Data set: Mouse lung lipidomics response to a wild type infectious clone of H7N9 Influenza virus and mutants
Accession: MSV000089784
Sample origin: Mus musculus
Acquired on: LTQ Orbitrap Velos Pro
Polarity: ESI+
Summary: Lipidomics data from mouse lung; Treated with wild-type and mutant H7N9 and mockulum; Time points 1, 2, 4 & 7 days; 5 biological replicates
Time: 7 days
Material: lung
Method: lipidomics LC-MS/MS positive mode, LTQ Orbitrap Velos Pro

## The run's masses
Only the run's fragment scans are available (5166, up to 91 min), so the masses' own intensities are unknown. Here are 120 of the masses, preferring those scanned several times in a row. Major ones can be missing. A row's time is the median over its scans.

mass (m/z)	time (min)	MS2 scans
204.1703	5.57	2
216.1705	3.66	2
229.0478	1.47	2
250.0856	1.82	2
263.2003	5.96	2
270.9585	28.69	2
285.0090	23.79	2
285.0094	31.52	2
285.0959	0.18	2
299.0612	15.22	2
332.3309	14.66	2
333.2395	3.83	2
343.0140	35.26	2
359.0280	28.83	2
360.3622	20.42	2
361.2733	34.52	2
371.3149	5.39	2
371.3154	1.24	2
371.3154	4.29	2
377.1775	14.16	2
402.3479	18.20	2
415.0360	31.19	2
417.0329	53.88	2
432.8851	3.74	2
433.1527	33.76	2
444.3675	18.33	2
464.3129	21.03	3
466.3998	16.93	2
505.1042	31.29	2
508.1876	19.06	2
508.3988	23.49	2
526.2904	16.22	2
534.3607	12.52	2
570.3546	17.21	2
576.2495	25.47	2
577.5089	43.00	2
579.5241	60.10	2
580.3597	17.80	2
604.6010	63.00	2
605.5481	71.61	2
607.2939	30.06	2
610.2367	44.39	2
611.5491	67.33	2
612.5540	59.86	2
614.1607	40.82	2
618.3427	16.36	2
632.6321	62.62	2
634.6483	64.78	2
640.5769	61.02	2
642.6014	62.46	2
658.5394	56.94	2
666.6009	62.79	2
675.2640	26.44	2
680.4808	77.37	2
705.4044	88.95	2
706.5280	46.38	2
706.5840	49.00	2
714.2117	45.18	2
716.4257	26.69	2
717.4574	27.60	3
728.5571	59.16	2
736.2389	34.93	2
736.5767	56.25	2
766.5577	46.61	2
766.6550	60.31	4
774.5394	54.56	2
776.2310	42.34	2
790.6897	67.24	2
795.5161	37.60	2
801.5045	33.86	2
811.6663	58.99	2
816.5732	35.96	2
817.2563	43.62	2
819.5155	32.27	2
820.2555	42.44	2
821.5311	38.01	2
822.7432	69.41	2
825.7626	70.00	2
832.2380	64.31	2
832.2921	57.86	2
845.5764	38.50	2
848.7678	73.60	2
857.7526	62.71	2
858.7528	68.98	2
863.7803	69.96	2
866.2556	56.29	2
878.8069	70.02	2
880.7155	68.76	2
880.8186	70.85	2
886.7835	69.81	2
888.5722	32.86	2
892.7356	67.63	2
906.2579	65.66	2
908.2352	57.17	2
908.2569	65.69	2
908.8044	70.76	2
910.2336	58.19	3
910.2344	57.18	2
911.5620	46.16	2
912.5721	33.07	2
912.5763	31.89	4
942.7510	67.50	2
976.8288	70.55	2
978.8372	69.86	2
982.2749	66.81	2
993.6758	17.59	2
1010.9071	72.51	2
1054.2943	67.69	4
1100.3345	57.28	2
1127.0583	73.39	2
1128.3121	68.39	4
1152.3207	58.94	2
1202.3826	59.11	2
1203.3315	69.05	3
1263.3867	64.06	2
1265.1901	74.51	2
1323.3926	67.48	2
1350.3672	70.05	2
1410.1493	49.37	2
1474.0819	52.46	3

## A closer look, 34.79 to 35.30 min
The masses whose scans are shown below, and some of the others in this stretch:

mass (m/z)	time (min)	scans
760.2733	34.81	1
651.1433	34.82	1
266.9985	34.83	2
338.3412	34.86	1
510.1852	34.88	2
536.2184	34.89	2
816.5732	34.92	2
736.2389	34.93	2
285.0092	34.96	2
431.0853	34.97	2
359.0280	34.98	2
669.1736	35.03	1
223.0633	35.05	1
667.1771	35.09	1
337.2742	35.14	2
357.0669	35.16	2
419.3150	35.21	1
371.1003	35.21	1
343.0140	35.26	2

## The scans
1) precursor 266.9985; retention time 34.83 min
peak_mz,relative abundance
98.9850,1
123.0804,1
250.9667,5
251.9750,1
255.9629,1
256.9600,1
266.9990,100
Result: Likely inorganic or metal-containing ion.

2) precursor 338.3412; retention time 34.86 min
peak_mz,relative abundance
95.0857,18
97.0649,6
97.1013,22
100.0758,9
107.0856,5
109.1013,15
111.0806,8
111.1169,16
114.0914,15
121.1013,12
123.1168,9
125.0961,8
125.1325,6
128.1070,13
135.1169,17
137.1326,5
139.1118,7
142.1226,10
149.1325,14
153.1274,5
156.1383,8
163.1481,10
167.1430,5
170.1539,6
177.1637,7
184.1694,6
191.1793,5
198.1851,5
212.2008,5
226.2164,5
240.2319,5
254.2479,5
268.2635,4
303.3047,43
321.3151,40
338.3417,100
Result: Likely formula C22H43NO ([M+H]+, ion C22H44NO+).
Assigned peaks: m/z 95.0857 C7H11+; m/z 97.0649 C6H9O+; m/z 97.1013 C7H13+; m/z 100.0758 C5H10NO+; m/z 107.0856 C8H11+; m/z 109.1013 C8H13+; m/z 111.0806 C7H11O+; m/z 111.1169 C8H15+; m/z 114.0914 C6H12NO+; m/z 121.1013 C9H13+; m/z 123.1168 C9H15+; m/z 125.0961 C8H13O+; m/z 125.1325 C9H17+; m/z 128.1070 C7H14NO+; m/z 135.1169 C10H15+; m/z 137.1326 C10H17+; m/z 139.1118 C9H15O+; m/z 142.1226 C8H16NO+; m/z 149.1325 C11H17+; m/z 153.1274 C10H17O+; m/z 156.1383 C9H18NO+; m/z 163.1481 C12H19+; m/z 167.1430 C11H19O+; m/z 170.1539 C10H20NO+; m/z 177.1637 C13H21+; m/z 184.1694 C11H22NO+; m/z 198.1851 C12H24NO+; m/z 212.2008 C13H26NO+; m/z 226.2164 C14H28NO+; m/z 240.2319 C15H30NO+; m/z 254.2479 C16H32NO+; m/z 268.2635 C17H34NO+; m/z 303.3047 C22H39+; m/z 321.3151 C22H41O+; m/z 338.3417 C22H44NO+ precursor

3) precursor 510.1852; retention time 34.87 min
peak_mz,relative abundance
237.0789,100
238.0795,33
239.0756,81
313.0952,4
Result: Tentative formulas, best first: C26H28N3O8+ 0.10.

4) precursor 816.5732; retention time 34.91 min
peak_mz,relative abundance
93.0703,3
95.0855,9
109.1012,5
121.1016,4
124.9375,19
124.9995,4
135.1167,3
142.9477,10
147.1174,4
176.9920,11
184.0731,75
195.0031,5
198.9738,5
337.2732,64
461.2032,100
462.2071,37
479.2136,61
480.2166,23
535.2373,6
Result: Best ion formula, uncertain: C44H83NO10P+. A better scan would help confirm this.

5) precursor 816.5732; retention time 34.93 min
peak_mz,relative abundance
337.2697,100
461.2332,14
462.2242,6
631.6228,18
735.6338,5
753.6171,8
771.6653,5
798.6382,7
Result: Best ion formula, uncertain: C44H83NO10P+. Much of the strong signal is not assigned to this ion.

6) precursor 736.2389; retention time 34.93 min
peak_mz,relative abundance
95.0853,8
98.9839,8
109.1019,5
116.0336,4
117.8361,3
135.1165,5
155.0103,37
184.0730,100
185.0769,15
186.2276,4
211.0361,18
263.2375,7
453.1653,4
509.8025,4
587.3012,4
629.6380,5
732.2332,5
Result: Fragments with one fitting formula: 135.1165 C10H15+, 95.0853 C7H11+.

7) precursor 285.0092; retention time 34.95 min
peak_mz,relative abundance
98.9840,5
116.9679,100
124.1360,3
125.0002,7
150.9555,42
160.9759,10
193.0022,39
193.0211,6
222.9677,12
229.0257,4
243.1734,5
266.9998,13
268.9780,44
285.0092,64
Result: Likely inorganic or metal-containing ion.

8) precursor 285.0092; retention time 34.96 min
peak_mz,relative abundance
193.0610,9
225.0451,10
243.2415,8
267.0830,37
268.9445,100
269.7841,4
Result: Likely inorganic or metal-containing ion. A better scan would help confirm this.

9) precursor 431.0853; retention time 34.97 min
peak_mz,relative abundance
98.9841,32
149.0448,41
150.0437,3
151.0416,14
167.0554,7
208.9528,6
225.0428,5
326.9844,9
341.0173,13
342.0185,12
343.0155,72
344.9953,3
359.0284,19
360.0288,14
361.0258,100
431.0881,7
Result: Likely metal adduct ion.

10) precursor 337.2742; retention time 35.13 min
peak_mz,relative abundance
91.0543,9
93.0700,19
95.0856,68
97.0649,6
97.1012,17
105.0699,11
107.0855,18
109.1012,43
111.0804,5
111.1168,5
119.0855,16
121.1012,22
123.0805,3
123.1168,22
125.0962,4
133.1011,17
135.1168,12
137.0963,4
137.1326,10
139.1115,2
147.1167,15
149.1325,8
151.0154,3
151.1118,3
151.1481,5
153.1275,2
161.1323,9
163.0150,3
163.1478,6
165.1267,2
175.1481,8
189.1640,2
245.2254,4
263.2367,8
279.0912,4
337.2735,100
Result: The ion is C21H37O3+.
Assigned peaks: m/z 91.0543 C7H7+; m/z 93.0700 C7H9+; m/z 95.0856 C7H11+; m/z 97.0649 C6H9O+; m/z 97.1012 C7H13+; m/z 105.0699 C8H9+; m/z 107.0855 C8H11+; m/z 109.1012 C8H13+; m/z 111.0804 C7H11O+; m/z 111.1168 C8H15+; m/z 119.0855 C9H11+; m/z 121.1012 C9H13+; m/z 123.0805 C8H11O+; m/z 123.1168 C9H15+; m/z 125.0962 C8H13O+; m/z 133.1011 C10H13+; m/z 135.1168 C10H15+; m/z 137.0963 C9H13O+; m/z 137.1326 C10H17+; m/z 147.1167 C11H15+; m/z 149.1325 C11H17+; m/z 151.1118 C10H15O+; m/z 151.1481 C11H19+; m/z 161.1323 C12H17+; m/z 163.1478 C12H19+; m/z 175.1481 C13H19+; m/z 245.2254 C18H29+; m/z 263.2367 C18H31O+; m/z 337.2735 C21H37O3+ precursor

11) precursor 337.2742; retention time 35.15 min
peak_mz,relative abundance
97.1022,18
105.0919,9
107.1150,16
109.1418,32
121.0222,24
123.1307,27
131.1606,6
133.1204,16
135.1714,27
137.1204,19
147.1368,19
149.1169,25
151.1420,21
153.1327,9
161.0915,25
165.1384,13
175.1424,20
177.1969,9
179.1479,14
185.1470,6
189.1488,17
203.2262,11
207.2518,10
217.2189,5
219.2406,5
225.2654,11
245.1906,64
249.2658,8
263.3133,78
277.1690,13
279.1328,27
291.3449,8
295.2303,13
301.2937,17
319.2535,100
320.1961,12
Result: The ion is C21H37O3+. A better scan would help confirm this. Much of the strong signal is not assigned to this ion.

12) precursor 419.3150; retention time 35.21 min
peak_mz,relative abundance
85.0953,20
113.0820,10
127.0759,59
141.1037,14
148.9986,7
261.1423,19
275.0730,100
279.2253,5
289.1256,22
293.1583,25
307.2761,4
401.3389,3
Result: Best ion formula, uncertain: C26H43O4+. A better scan would help confirm this. Much of the strong signal is not assigned to this ion.

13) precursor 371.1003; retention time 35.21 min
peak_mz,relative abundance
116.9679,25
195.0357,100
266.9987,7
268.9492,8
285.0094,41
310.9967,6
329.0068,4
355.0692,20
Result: Likely siloxane background ion.

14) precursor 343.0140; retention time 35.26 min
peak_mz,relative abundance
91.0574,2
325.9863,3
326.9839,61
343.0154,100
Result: Likely inorganic or metal-containing ion.

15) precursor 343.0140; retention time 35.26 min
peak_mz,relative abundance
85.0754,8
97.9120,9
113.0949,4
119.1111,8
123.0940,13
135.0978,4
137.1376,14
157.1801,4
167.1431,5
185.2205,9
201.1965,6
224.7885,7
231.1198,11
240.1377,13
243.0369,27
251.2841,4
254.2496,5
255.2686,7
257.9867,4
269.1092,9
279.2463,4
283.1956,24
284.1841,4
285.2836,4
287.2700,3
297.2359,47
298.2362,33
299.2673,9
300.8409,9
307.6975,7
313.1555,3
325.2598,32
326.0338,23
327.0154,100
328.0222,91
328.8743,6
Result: Likely inorganic or metal-containing ion. A better scan would help confirm this.

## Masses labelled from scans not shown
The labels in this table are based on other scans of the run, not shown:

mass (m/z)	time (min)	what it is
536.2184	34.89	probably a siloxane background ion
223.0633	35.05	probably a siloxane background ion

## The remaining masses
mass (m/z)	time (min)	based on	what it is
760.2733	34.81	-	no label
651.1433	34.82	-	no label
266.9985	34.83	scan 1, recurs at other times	probably an inorganic or metal-containing ion (perhaps background, or a peak's tail)
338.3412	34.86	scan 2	probably C22H43NO [M+H]+
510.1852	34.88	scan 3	no label
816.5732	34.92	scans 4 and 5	tentatively C44H83NO10P+
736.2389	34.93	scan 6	no label
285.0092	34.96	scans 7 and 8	probably an inorganic or metal-containing ion
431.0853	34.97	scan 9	probably a metal adduct ion
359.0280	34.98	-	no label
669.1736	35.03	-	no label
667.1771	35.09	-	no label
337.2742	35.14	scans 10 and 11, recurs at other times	C21H37O3+ (perhaps background, or a peak's tail)
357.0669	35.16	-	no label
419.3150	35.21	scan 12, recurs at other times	tentatively C26H43O4+ (the spectrum may be mixed) (perhaps background, or a peak's tail)
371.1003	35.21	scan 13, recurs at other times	probably a siloxane background ion (perhaps background, or a peak's tail)
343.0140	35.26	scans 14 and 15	probably an inorganic or metal-containing ion